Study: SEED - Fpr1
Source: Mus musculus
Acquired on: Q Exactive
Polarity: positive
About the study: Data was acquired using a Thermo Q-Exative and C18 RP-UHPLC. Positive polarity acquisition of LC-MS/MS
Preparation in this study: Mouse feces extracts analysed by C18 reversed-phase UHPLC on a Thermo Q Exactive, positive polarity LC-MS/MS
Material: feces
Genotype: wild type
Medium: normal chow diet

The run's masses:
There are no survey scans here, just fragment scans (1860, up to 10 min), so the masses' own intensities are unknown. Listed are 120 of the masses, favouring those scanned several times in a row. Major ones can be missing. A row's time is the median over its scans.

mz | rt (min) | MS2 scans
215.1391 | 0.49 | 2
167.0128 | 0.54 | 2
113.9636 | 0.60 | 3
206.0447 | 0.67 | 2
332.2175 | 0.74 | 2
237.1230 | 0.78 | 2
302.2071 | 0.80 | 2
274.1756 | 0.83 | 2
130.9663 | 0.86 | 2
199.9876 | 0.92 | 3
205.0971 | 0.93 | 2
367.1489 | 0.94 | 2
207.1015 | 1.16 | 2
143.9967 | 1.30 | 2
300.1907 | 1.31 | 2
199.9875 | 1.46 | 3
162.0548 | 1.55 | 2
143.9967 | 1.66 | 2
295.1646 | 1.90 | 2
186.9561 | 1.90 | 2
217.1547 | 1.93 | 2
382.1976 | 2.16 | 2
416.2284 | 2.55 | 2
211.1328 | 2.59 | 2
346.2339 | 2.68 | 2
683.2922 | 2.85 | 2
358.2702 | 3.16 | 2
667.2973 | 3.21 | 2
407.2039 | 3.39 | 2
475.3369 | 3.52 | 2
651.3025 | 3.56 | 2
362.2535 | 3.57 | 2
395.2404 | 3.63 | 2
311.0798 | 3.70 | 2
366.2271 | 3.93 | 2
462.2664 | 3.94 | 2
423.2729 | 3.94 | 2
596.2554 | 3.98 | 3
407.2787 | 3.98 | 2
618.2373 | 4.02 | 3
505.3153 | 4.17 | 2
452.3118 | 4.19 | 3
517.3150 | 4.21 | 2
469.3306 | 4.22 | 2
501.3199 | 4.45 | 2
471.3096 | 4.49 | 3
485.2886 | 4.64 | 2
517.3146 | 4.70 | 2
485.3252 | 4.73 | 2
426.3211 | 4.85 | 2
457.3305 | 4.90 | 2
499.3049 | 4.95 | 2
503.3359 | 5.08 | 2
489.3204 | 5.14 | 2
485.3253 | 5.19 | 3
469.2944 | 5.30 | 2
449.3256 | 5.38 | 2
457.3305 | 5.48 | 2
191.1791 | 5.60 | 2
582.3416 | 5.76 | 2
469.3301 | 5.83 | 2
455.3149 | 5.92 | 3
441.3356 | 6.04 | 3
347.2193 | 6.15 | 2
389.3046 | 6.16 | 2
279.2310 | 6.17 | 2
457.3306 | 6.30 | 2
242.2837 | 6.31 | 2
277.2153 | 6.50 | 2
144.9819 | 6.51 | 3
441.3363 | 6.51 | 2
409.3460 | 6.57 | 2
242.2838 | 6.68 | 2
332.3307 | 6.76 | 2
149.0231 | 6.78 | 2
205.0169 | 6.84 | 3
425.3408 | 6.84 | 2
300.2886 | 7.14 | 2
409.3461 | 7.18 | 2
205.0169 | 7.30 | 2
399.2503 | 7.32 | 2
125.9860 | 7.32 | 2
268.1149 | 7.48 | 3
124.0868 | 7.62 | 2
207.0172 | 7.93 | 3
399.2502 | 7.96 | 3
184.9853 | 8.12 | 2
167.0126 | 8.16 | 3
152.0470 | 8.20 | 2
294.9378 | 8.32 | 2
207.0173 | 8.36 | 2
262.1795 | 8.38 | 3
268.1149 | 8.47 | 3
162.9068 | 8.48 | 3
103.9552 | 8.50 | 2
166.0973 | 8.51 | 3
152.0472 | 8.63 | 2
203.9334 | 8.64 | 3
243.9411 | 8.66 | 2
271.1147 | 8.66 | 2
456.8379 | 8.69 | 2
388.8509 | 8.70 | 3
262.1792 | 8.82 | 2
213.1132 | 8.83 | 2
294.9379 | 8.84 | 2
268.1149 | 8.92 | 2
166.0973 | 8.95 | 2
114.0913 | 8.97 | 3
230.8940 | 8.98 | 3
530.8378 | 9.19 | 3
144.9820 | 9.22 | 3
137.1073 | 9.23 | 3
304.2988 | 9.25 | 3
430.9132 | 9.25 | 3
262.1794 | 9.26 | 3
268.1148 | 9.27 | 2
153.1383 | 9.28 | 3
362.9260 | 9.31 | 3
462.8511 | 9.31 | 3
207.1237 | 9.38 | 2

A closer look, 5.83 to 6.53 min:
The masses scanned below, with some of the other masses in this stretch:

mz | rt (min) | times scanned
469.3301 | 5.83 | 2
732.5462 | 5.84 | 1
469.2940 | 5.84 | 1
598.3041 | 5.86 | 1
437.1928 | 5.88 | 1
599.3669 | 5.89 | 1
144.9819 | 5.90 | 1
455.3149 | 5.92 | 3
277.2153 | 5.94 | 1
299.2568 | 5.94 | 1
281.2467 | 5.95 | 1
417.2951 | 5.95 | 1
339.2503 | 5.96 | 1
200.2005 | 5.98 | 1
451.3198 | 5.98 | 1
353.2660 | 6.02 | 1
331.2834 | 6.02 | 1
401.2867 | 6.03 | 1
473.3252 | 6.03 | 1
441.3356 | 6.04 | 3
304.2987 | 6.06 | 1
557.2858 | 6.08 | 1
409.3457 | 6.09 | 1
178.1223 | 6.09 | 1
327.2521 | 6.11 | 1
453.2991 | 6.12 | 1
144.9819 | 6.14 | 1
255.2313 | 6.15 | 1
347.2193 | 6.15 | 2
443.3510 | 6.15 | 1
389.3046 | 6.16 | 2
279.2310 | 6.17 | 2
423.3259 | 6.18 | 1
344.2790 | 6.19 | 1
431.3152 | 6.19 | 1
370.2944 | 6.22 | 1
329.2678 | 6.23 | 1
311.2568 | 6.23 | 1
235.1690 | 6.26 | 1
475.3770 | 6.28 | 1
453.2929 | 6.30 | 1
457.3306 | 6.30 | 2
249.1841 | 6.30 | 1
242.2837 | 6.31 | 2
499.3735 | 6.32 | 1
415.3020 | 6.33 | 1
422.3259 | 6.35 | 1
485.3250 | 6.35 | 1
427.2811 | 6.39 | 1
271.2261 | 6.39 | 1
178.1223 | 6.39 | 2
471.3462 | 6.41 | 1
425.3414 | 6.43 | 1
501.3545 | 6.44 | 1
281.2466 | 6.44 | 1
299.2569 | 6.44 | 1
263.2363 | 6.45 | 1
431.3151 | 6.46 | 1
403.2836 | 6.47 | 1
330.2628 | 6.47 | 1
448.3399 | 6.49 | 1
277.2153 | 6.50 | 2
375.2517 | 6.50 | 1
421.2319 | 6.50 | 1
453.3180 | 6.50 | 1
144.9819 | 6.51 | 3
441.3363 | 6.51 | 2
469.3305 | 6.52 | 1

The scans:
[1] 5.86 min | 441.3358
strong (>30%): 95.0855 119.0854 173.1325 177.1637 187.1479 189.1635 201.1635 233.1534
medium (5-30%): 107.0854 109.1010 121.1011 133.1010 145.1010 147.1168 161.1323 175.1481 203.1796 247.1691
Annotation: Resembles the [M+H-2H2O]+ spectrum of Obeticholic acid (CCC1C(O)C2C3CCC(C(C)CCC(=O)O)C3(C)CCC2C2(C)CCC(O)CC12, m/z 385.3101); the precursor differs by +C3H4O. (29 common, 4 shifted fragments) Ion formula C29H45O3+. Treat the relationship as a lead only.
Assigned peaks:
- 247.1691 C16H23O2+
- 233.1534 C15H21O2+
- 203.1796 C15H23+
- 201.1635 C15H21+
- 189.1635 C14H21+
- 187.1479 C14H19+
- 177.1637 C13H21+
- 175.1481 C13H19+
- 173.1325 C13H17+
- 161.1323 C12H17+
- 147.1168 C11H15+
- 145.1010 C11H13+
- 133.1010 C10H13+
- 121.1011 C9H13+
- 119.0854 C9H11+
- 109.1010 C8H13+
- 107.0854 C8H11+
- 95.0855 C7H11+

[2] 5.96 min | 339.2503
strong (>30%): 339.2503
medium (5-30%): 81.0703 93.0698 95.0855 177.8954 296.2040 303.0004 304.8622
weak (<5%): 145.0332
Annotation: Ion formula probably C18H36NaO4+.

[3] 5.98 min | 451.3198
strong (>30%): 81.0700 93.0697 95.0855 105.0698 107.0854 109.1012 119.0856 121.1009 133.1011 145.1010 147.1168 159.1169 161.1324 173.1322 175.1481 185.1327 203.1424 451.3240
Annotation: Level 3: related to the [M+H-H2O]+ ion of a known compound, CC(=CCCC(C)C1CCC2(C)C3=CCC4C(C)(C)C(=O)CCC4(C)C3CCC12C)C(=O)O, with +O -H2 (+13.9793 Da). (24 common, 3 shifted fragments) That gives C30H43O3+. Reads as CH2 oxidized to a carbonyl. The link is tentative.
Assigned peaks:
- 451.3240 precursor
- 203.1424 C14H19O+
- 185.1327 C14H17+
- 175.1481 C13H19+
- 173.1322 C13H17+
- 161.1324 C12H17+
- 159.1169 C12H15+
- 147.1168 C11H15+
- 145.1010 C11H13+
- 133.1011 C10H13+
- 121.1009 C9H13+
- 119.0856 C9H11+
- 109.1012 C8H13+
- 107.0854 C8H11+
- 105.0698 C8H9+
- 95.0855 C7H11+
- 93.0697 C7H9+
- 81.0700 C6H9+

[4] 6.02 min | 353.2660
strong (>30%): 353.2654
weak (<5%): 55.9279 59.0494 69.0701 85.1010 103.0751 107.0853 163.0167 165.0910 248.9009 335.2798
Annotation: Ion C19H38NaO4+, likely [M+Na]+ of C19H38O4; structure open. Estimated probability 0.92. Class: Fatty Acyls. Another ion of the same compound would help confirm this.
Assigned peaks:
- 353.2654 precursor
- 107.0853 C8H11+
- 103.0751 C5H11O2+
- 85.1010 C6H13+
- 69.0701 C5H9+
- 59.0494 C3H7O+

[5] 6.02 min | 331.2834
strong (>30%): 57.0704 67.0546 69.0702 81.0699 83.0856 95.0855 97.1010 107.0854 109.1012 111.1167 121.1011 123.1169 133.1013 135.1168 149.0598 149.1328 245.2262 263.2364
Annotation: Elutes with scan 4, and the two masses fit one molecule, C19H38O4, as [M+Na]+ there and [M+H]+ here. So this ion is probably C19H39O4+.
Assigned peaks:
- 263.2364 C18H31O+
- 149.1328 C11H17+
- 135.1168 C10H15+
- 123.1169 C9H15+
- 121.1011 C9H13+
- 111.1167 C8H15+
- 109.1012 C8H13+
- 107.0854 C8H11+
- 97.1010 C7H13+
- 95.0855 C7H11+
- 83.0856 C6H11+
- 81.0699 C6H9+
- 69.0702 C5H9+
- 67.0546 C5H7+
- 57.0704 C4H9+

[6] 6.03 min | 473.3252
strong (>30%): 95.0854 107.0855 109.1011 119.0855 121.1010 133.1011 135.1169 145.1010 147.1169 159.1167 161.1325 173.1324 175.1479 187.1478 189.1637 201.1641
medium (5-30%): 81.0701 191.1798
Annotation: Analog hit: Asiatic Acid | CC1CCC2(C(=O)O)CCC3(C)C(=CCC4C5(C)CC(O)C(O)C(C)(CO)C5CCC43C)C2C1C | [M+H-H2O]+ | delta +1.9793 | +O -CH2. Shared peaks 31, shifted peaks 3. That gives C29H45O5+. Treat the relationship as a lead only.
Assigned peaks:
- 201.1641 C15H21+
- 191.1798 C14H23+
- 189.1637 C14H21+
- 187.1478 C14H19+
- 175.1479 C13H19+
- 173.1324 C13H17+
- 161.1325 C12H17+
- 159.1167 C12H15+
- 147.1169 C11H15+
- 145.1010 C11H13+
- 135.1169 C10H15+
- 133.1011 C10H13+
- 121.1010 C9H13+
- 119.0855 C9H11+
- 109.1011 C8H13+
- 107.0855 C8H11+
- 95.0854 C7H11+
- 81.0701 C6H9+

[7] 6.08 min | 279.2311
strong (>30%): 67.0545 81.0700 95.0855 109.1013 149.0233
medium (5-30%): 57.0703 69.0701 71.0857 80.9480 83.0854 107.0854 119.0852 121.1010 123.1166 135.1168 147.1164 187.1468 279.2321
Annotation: The ion is C18H31O2+. Estimated probability 1.00.
Assigned peaks:
- 279.2321 precursor
- 147.1164 C11H15+
- 135.1168 C10H15+
- 123.1166 C9H15+
- 121.1010 C9H13+
- 119.0852 C9H11+
- 109.1013 C8H13+
- 107.0854 C8H11+
- 95.0855 C7H11+
- 83.0854 C6H11+
- 81.0700 C6H9+
- 71.0857 C5H11+
- 69.0701 C5H9+
- 67.0545 C5H7+
- 57.0703 C4H9+

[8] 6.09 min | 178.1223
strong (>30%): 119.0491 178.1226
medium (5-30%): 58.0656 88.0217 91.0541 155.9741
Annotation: The ion is C11H16NO+. Estimated probability 1.00.
Candidates for C11H16NO [M]+, with the chance of each:
- (3-formylphenyl)methyl-trimethylazanium, C[N+](C)(C)Cc1cccc(C=O)c1, p=0.34
- (2-formylphenyl)methyl-trimethylazanium, C[N+](C)(C)Cc1ccccc1C=O, p=0.27
- trimethyl(phenacyl)azanium, C[N+](C)(C)CC(=O)c1ccccc1, p=0.16
- (4-formylphenyl)methyl-trimethylazanium, C[N+](C)(C)Cc1ccc(C=O)cc1, p=0.04
- none of these, p=0.19
Assigned peaks:
- 178.1226 precursor
- 119.0491 C8H7O+ (loss of C3H9N)
- 91.0541 C7H7+ (loss of C4H9NO)
- 58.0656 C3H8N+

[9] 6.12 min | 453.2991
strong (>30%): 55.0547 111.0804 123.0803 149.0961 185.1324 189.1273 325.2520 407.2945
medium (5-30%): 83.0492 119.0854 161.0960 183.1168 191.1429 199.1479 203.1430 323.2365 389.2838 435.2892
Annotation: Ion C29H41O4+, likely [M+H]+ of C29H40O4; structure open. Estimated probability 0.88.
Assigned peaks:
- 435.2892 C29H39O3+ (loss of H2O)
- 407.2945 C28H39O2+ (loss of CH2O2)
- 389.2838 C28H37O+ (loss of CH2O2 + H2O)
- 325.2520 C23H33O+
- 323.2365 C23H31O+
- 203.1430 C14H19O+
- 199.1479 C15H19+
- 191.1429 C13H19O+
- 189.1273 C13H17O+
- 185.1324 C14H17+
- 183.1168 C14H15+
- 161.0960 C11H13O+
- 149.0961 C10H13O+
- 123.0803 C8H11O+
- 119.0854 C9H11+
- 111.0804 C7H11O+
- 83.0492 C5H7O+
- 55.0547 C4H7+

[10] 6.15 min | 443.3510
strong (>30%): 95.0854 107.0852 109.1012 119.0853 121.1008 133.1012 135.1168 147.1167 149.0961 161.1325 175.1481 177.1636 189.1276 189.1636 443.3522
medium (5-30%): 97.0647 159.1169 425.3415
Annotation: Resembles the [M+H]+ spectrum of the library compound (CC(C(O)C=CC(C)(C)O)C1CCC2(C)C3C(=O)C=C4C(CCC(O)C4(C)C)C3(C)CCC12C, m/z 473.3625); the precursor differs by -CH2O. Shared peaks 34, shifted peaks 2. That gives C29H46O3 ([M+H]+). The formula is firmer than the structure.
Assigned peaks:
- 443.3522 precursor
- 189.1636 C14H21+
- 189.1276 C13H17O+
- 175.1481 C13H19+
- 161.1325 C12H17+
- 159.1169 C12H15+
- 149.0961 C10H13O+
- 147.1167 C11H15+
- 135.1168 C10H15+
- 133.1012 C10H13+
- 121.1008 C9H13+
- 119.0853 C9H11+
- 109.1012 C8H13+
- 107.0852 C8H11+
- 97.0647 C6H9O+
- 95.0854 C7H11+

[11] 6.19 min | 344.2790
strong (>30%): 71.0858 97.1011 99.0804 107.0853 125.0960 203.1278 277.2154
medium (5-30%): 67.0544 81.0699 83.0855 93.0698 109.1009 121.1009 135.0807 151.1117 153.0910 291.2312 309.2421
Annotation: The ion is C19H38NO4+. Estimated probability 0.97. Class: Fatty Acyls.
Assigned peaks:
- 309.2421 C19H33O3+ (loss of H2O + NH3)
- 291.2312 C19H31O2+ (loss of 2 H2O + NH3)
- 277.2154 C18H29O2+
- 203.1278 C10H19O4+
- 153.0910 C9H13O2+
- 151.1117 C10H15O+
- 135.0807 C9H11O+
- 125.0960 C8H13O+
- 121.1009 C9H13+
- 109.1009 C8H13+
- 107.0853 C8H11+
- 99.0804 C6H11O+
- 97.1011 C7H13+
- 93.0698 C7H9+
- 83.0855 C6H11+
- 81.0699 C6H9+
- 71.0858 C5H11+
- 67.0544 C5H7+

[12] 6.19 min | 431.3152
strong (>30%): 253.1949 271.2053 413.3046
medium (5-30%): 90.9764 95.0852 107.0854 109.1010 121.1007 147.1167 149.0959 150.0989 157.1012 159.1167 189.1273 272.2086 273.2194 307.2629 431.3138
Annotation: Ion C27H43O4+, likely [M+H]+ of C27H42O4; structure open. Estimated probability 0.95. Class: Steroids and steroid derivatives.
Assigned peaks:
- 431.3138 precursor
- 413.3046 C27H41O3+ (loss of H2O)
- 307.2629 C20H35O2+
- 271.2053 C19H27O+
- 253.1949 C19H25+
- 189.1273 C13H17O+
- 159.1167 C12H15+
- 157.1012 C12H13+
- 149.0959 C10H13O+
- 147.1167 C11H15+
- 121.1007 C9H13+
- 109.1010 C8H13+
- 107.0854 C8H11+
- 95.0852 C7H11+

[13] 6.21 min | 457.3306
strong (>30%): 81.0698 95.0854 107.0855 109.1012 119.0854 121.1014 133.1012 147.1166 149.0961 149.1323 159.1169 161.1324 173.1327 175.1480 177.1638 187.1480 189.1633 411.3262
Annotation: Level 3: related to the [M+H]+ ion of Betulonic acid, C=C(C)C1CCC2(C(=O)O)CCC3(C)C(CCC4C5(C)CCC(=O)C(C)(C)C5CCC43C)C12, with +O -CH2 (+1.9793 Da). (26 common, 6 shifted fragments) Formula C29H44O4, [M+H]+. Treat the relationship as a lead only.
Assigned peaks:
- 411.3262 C28H43O2+ (loss of CH2O2)
- 189.1633 C14H21+
- 187.1480 C14H19+
- 177.1638 C13H21+
- 175.1480 C13H19+
- 173.1327 C13H17+
- 161.1324 C12H17+
- 159.1169 C12H15+
- 149.1323 C11H17+
- 149.0961 C10H13O+
- 147.1166 C11H15+
- 133.1012 C10H13+
- 121.1014 C9H13+
- 119.0854 C9H11+
- 109.1012 C8H13+
- 107.0855 C8H11+
- 95.0854 C7H11+
- 81.0698 C6H9+

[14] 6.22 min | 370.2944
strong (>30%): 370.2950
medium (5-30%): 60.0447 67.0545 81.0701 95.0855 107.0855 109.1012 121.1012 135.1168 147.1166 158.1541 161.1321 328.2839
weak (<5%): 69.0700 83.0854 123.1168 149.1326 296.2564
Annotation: Ion formula probably C21H40NO4+. Estimated probability 0.57.
Assigned peaks:
- 370.2950 precursor
- 328.2839 C19H38NO3+ (loss of C2H2O)
- 161.1321 C12H17+
- 158.1541 C9H20NO+
- 149.1326 C11H17+
- 147.1166 C11H15+
- 135.1168 C10H15+
- 123.1168 C9H15+
- 121.1012 C9H13+
- 109.1012 C8H13+
- 107.0855 C8H11+
- 95.0855 C7H11+
- 83.0854 C6H11+
- 81.0701 C6H9+
- 69.0700 C5H9+
- 67.0545 C5H7+
- 60.0447 C2H6NO+

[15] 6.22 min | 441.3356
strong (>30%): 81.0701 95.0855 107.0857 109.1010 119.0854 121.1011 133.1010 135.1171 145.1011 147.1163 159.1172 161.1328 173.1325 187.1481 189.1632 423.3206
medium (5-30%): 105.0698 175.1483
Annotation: Level 3: related to the [M+H]+ ion of a known compound, CC(=CCCC(C)C1CCC2(C)C3=CCC4C(C)(C)C(=O)CCC4(C)C3CCC12C)C(=O)O, with -CH2 (-14.0157 Da). 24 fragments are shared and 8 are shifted. That gives C29H44O3 ([M+H]+). Suggests one CH2 fewer (demethylated form or lower homolog). Treat the relationship as a lead only.
Assigned peaks:
- 189.1632 C14H21+
- 187.1481 C14H19+
- 175.1483 C13H19+
- 173.1325 C13H17+
- 161.1328 C12H17+
- 159.1172 C12H15+
- 147.1163 C11H15+
- 145.1011 C11H13+
- 135.1171 C10H15+
- 133.1010 C10H13+
- 121.1011 C9H13+
- 119.0854 C9H11+
- 109.1010 C8H13+
- 107.0857 C8H11+
- 105.0698 C8H9+
- 95.0855 C7H11+
- 81.0701 C6H9+

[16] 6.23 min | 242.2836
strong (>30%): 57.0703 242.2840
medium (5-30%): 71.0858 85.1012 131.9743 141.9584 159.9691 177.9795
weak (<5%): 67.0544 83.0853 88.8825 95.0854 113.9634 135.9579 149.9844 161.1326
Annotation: The ion is C16H36N+. Estimated probability 1.00. Class: Organonitrogen compounds.
Assigned peaks:
- 242.2840 precursor
- 85.1012 C6H13+
- 83.0853 C6H11+
- 71.0858 C5H11+
- 57.0703 C4H9+

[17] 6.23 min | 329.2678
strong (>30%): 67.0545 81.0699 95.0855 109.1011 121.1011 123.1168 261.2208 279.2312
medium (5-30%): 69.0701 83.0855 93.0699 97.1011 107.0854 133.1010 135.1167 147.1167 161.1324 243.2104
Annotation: Ion C19H37O4+, likely [M+H]+ of C19H36O4; structure open. Estimated probability 0.87.
Assigned peaks:
- 279.2312 C18H31O2+
- 261.2208 C18H29O+
- 243.2104 C18H27+
- 161.1324 C12H17+
- 147.1167 C11H15+
- 135.1167 C10H15+
- 133.1010 C10H13+
- 123.1168 C9H15+
- 121.1011 C9H13+
- 109.1011 C8H13+
- 107.0854 C8H11+
- 97.1011 C7H13+
- 95.0855 C7H11+
- 93.0699 C7H9+
- 83.0855 C6H11+
- 81.0699 C6H9+
- 69.0701 C5H9+
- 67.0545 C5H7+

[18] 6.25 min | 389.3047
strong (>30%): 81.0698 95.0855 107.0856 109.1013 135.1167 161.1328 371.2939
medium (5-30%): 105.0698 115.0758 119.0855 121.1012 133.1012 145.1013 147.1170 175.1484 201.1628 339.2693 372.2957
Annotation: The ion is C25H41O3+. Estimated probability 1.00. Class: Steroids and steroid derivatives.
Assigned peaks:
- 371.2939 C25H39O2+ (loss of H2O)
- 339.2693 C24H35O+
- 201.1628 C15H21+
- 175.1484 C13H19+
- 161.1328 C12H17+
- 147.1170 C11H15+
- 145.1013 C11H13+
- 135.1167 C10H15+
- 133.1012 C10H13+
- 121.1012 C9H13+
- 119.0855 C9H11+
- 115.0758 C6H11O2+
- 109.1013 C8H13+
- 107.0856 C8H11+
- 105.0698 C8H9+
- 95.0855 C7H11+
- 81.0698 C6H9+

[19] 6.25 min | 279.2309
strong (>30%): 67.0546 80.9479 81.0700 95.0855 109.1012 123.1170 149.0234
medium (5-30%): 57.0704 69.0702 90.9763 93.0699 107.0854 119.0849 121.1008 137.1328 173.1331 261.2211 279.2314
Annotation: The ion is C18H31O2+. Estimated probability 1.00. Class: Fatty Acyls.
Assigned peaks:
- 279.2314 precursor
- 261.2211 C18H29O+ (loss of H2O)
- 137.1328 C10H17+
- 123.1170 C9H15+
- 121.1008 C9H13+
- 119.0849 C9H11+
- 109.1012 C8H13+
- 107.0854 C8H11+
- 95.0855 C7H11+
- 93.0699 C7H9+
- 81.0700 C6H9+
- 69.0702 C5H9+
- 67.0546 C5H7+
- 57.0704 C4H9+

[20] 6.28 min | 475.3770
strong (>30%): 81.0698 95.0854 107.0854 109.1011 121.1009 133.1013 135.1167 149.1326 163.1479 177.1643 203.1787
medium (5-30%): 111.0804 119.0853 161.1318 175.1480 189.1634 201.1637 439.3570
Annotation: The ion is C30H51O4+. Estimated probability 1.00. Class: Prenol lipids.
Assigned peaks:
- 439.3570 C30H47O2+ (loss of 2 H2O)
- 203.1787 C15H23+
- 201.1637 C15H21+
- 189.1634 C14H21+
- 177.1643 C13H21+
- 175.1480 C13H19+
- 163.1479 C12H19+
- 161.1318 C12H17+
- 149.1326 C11H17+
- 135.1167 C10H15+
- 133.1013 C10H13+
- 121.1009 C9H13+
- 119.0853 C9H11+
- 111.0804 C7H11O+
- 109.1011 C8H13+
- 107.0854 C8H11+
- 95.0854 C7H11+
- 81.0698 C6H9+

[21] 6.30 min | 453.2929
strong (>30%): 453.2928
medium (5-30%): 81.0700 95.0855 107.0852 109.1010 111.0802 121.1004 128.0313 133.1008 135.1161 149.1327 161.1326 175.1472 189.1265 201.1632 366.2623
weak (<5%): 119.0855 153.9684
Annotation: Ion formula probably C22H42N2NaO6+. A better scan would help confirm this. Estimated probability 0.80.
Assigned peaks:
- 453.2928 precursor
- 201.1632 C15H21+
- 189.1265 C13H17O+
- 175.1472 C13H19+
- 161.1326 C12H17+
- 149.1327 C11H17+
- 135.1161 C10H15+
- 133.1008 C10H13+
- 128.0313 C3H7NNaO3+
- 121.1004 C9H13+
- 119.0855 C9H11+
- 111.0802 C7H11O+
- 109.1010 C8H13+
- 107.0852 C8H11+
- 95.0855 C7H11+
- 81.0700 C6H9+

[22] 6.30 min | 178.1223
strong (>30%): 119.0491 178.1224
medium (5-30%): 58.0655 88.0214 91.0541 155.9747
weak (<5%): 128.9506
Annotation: The ion is C11H16NO+. Estimated probability 1.00.
Candidates for C11H16NO [M]+, with the chance of each:
- (3-formylphenyl)methyl-trimethylazanium, C[N+](C)(C)Cc1cccc(C=O)c1, p=0.34
- (2-formylphenyl)methyl-trimethylazanium, C[N+](C)(C)Cc1ccccc1C=O, p=0.27
- trimethyl(phenacyl)azanium, C[N+](C)(C)CC(=O)c1ccccc1, p=0.16
- (4-formylphenyl)methyl-trimethylazanium, C[N+](C)(C)Cc1ccc(C=O)cc1, p=0.04
- none of these, p=0.19
Assigned peaks:
- 178.1224 precursor
- 119.0491 C8H7O+ (loss of C3H9N)
- 91.0541 C7H7+ (loss of C4H9NO)
- 58.0655 C3H8N+

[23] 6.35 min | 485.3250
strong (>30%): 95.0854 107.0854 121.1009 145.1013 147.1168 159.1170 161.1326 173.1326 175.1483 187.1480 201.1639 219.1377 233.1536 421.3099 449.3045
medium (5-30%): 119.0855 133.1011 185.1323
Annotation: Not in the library, but it fragments like a known compound (C=C(C)C1CCC2(C(=O)O)CCC3(C)C(CCC4C5(C)CCC(=O)C(C)(C)C5C(O)CC43C)C12) offset by +13.9793 = +O -H2. (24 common, 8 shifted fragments) Likely C30H44O5, observed as [M+H]+. Reads as CH2 oxidized to a carbonyl. Treat the relationship as a lead only.
Assigned peaks:
- 449.3045 C30H41O3+ (loss of 2 H2O)
- 421.3099 C29H41O2+ (loss of CH2O2 + H2O)
- 233.1536 C15H21O2+
- 219.1377 C14H19O2+
- 201.1639 C15H21+
- 187.1480 C14H19+
- 185.1323 C14H17+
- 175.1483 C13H19+
- 173.1326 C13H17+
- 161.1326 C12H17+
- 159.1170 C12H15+
- 147.1168 C11H15+
- 145.1013 C11H13+
- 133.1011 C10H13+
- 121.1009 C9H13+
- 119.0855 C9H11+
- 107.0854 C8H11+
- 95.0854 C7H11+

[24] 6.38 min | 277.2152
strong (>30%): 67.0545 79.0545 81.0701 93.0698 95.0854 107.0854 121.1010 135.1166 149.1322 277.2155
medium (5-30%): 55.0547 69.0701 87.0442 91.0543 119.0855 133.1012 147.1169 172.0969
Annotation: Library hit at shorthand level: FA 18:3;O | C18H30O3 | [M+H-H2O]+.
Assigned peaks:
- 277.2155 precursor
- 149.1322 C11H17+
- 147.1169 C11H15+
- 135.1166 C10H15+
- 133.1012 C10H13+
- 121.1010 C9H13+
- 119.0855 C9H11+
- 107.0854 C8H11+
- 95.0854 C7H11+
- 93.0698 C7H9+
- 91.0543 C7H7+
- 81.0701 C6H9+
- 79.0545 C6H7+
- 69.0701 C5H9+
- 67.0545 C5H7+
- 55.0547 C4H7+

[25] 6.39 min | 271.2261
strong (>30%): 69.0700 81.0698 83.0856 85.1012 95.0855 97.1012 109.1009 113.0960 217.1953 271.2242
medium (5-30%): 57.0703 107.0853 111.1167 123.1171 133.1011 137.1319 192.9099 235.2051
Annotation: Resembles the [M+H]+ spectrum of FA 18:1;O2 (m/z 315.2530); the precursor differs by -C2H4O. 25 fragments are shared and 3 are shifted. So [M+H]+ of C16H30O3. Treat the relationship as a lead only.
Assigned peaks:
- 271.2242 precursor
- 235.2051 C16H27O+ (loss of 2 H2O)
- 217.1953 C16H25+ (loss of 3 H2O)
- 137.1319 C10H17+
- 133.1011 C10H13+
- 123.1171 C9H15+
- 113.0960 C7H13O+
- 109.1009 C8H13+
- 107.0853 C8H11+
- 97.1012 C7H13+
- 95.0855 C7H11+
- 85.1012 C6H13+
- 83.0856 C6H11+
- 81.0698 C6H9+
- 69.0700 C5H9+
- 57.0703 C4H9+

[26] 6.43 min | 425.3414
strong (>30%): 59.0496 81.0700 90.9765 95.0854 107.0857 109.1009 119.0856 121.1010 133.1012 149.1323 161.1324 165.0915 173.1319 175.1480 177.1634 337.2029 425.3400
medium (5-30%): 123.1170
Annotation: The ion is C29H45O2+. Estimated probability 0.98.
Assigned peaks:
- 425.3400 precursor
- 177.1634 C13H21+
- 175.1480 C13H19+
- 173.1319 C13H17+
- 165.0915 C10H13O2+
- 161.1324 C12H17+
- 149.1323 C11H17+
- 133.1012 C10H13+
- 123.1170 C9H15+
- 121.1010 C9H13+
- 119.0856 C9H11+
- 109.1009 C8H13+
- 107.0857 C8H11+
- 95.0854 C7H11+
- 81.0700 C6H9+
- 59.0496 C3H7O+

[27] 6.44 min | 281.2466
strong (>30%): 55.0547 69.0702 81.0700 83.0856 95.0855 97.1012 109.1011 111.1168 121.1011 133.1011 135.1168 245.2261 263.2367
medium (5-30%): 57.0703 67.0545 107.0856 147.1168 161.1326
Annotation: The ion is C18H33O2+. Estimated probability 1.00. Class: Fatty Acyls.
Assigned peaks:
- 263.2367 C18H31O+ (loss of H2O)
- 245.2261 C18H29+ (loss of 2 H2O)
- 147.1168 C11H15+
- 135.1168 C10H15+
- 133.1011 C10H13+
- 121.1011 C9H13+
- 111.1168 C8H15+
- 109.1011 C8H13+
- 107.0856 C8H11+
- 97.1012 C7H13+
- 95.0855 C7H11+
- 83.0856 C6H11+
- 81.0700 C6H9+
- 69.0702 C5H9+
- 67.0545 C5H7+
- 57.0703 C4H9+
- 55.0547 C4H7+

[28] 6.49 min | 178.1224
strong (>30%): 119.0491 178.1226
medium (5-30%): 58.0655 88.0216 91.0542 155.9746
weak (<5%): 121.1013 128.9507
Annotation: The ion is C11H16NO+. Estimated probability 1.00.
Candidates for C11H16NO [M]+, with the chance of each:
- (3-formylphenyl)methyl-trimethylazanium, C[N+](C)(C)Cc1cccc(C=O)c1, p=0.34
- (2-formylphenyl)methyl-trimethylazanium, C[N+](C)(C)Cc1ccccc1C=O, p=0.27
- trimethyl(phenacyl)azanium, C[N+](C)(C)CC(=O)c1ccccc1, p=0.16
- (4-formylphenyl)methyl-trimethylazanium, C[N+](C)(C)Cc1ccc(C=O)cc1, p=0.04
- none of these, p=0.19
Assigned peaks:
- 178.1226 precursor
- 121.1013 C9H13+ (loss of C2H3NO)
- 119.0491 C8H7O+ (loss of C3H9N)
- 91.0542 C7H7+ (loss of C4H9NO)
- 58.0655 C3H8N+

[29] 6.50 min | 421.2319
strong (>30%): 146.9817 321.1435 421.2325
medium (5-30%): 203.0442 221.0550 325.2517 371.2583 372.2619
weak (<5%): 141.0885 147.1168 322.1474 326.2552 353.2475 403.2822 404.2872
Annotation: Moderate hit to Tri(butoxyethyl)phosphate, CCCCOCCOP(=O)(OCCOCCCC)OCCOCCCC; C18H39O7P as [M+Na]+. The formula is firmer than the structure. Compound class: Organic acids and derivatives / Organic phosphoric acids and derivatives.
Assigned peaks:
- 421.2325 precursor
- 321.1435 C12H27NaO6P+
- 221.0550 C6H15NaO5P+
- 203.0442 C6H13NaO4P+
- 146.9817 C2H5NaO4P+
- 141.0885 C6H14NaO2+

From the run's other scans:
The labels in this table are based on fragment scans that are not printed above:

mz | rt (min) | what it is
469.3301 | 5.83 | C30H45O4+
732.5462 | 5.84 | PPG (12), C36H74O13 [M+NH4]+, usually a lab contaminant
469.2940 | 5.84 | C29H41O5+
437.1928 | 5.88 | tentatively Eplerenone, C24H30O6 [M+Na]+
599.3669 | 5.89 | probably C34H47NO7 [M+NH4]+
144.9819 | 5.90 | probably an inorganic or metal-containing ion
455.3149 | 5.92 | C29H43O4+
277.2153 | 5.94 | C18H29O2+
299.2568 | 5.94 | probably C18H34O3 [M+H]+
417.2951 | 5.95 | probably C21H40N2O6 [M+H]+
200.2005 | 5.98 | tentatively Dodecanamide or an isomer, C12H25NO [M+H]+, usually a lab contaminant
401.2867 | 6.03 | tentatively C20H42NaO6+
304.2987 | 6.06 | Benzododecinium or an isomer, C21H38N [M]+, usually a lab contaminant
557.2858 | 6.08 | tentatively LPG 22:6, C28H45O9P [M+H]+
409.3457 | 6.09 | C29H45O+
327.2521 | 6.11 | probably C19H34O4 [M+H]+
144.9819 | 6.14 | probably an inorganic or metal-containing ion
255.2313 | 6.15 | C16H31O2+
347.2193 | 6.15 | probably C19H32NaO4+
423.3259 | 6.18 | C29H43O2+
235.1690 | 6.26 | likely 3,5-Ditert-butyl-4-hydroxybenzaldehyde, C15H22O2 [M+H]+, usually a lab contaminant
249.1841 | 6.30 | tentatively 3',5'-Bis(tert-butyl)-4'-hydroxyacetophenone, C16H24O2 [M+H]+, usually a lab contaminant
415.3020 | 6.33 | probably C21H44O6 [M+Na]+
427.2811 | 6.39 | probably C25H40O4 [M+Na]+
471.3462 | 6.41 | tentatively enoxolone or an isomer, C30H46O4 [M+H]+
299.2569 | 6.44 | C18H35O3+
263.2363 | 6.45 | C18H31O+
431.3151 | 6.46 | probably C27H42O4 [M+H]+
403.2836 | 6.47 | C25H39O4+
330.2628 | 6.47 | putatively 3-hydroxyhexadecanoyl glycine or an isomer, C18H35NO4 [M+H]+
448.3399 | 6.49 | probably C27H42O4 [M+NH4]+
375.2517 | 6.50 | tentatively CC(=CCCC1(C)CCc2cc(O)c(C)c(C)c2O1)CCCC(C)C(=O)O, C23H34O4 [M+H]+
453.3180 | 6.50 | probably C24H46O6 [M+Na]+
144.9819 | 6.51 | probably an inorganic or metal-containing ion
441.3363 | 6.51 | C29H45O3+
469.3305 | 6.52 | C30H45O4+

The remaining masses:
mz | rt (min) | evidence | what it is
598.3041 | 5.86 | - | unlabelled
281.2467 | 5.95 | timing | probably [M+H-H2O]+ of the molecule that gives 299.2568 (C18H34O3)
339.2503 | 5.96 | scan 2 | tentatively C18H36NaO4+
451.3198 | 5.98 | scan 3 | C30H43O3+
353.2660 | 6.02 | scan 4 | probably C19H38O4 [M+Na]+
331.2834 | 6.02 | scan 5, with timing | probably [M+H]+ of the molecule that gives 353.2660 (C19H38O4)
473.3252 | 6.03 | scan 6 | C29H45O5+
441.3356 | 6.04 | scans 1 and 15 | probably C29H44O3 [M+H]+
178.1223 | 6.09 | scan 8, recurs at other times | C11H16NO+ (perhaps background, or a peak's tail)
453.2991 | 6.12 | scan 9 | probably C29H40O4 [M+H]+
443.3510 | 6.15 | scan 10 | probably C29H46O3 [M+H]+
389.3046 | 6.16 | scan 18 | C25H41O3+
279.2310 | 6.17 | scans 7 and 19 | C18H31O2+
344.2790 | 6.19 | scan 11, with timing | probably [M+NH4]+ of the molecule that gives 327.2521 (C19H34O4)
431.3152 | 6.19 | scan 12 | probably C27H42O4 [M+H]+
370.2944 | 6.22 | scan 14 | tentatively C21H40NO4+
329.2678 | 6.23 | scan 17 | probably C19H36O4 [M+H]+
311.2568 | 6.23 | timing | probably [M+H-H2O]+ of the molecule that gives 329.2678 (C19H36O4)
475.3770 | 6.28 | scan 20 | C30H51O4+
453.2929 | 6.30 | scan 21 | tentatively C22H42N2NaO6+
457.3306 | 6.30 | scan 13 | probably C29H44O4 [M+H]+
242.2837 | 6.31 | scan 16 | C16H36N+
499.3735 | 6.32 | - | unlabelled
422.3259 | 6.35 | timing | probably [M+NH4]+ of the molecule that gives 427.2811 (C25H40O4)
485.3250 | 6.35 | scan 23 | probably C30H44O5 [M+H]+
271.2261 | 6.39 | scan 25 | probably C16H30O3 [M+H]+
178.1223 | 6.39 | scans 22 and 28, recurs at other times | C11H16NO+ (perhaps background, or a peak's tail)
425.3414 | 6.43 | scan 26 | C29H45O2+
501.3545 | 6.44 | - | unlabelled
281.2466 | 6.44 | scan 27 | C18H33O2+
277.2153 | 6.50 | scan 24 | putatively FA 18:3;O, C18H30O3 [M+H-H2O]+
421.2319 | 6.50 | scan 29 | tentatively Tri(butoxyethyl)phosphate or an isomer, C18H39O7P [M+Na]+, usually a lab contaminant

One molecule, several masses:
- At 5.94 min, 2 masses probably come from one molecule, C18H34O3: 299.2568 [M+H]+ and 281.2467 [M+H-H2O]+.
- At 6.02 min, 2 masses probably come from one molecule, C19H38O4: 353.2660 [M+Na]+ and 331.2834 [M+H]+.
- At 6.11 min, 2 masses probably come from one molecule, C19H34O4: 327.2521 [M+H]+ and 344.2790 [M+NH4]+.
- At 6.23 min, 2 masses probably come from one molecule, C19H36O4: 329.2678 [M+H]+ and 311.2568 [M+H-H2O]+.
- At 6.39 min, 2 masses probably come from one molecule, C25H40O4: 427.2811 [M+Na]+ and 422.3259 [M+NH4]+.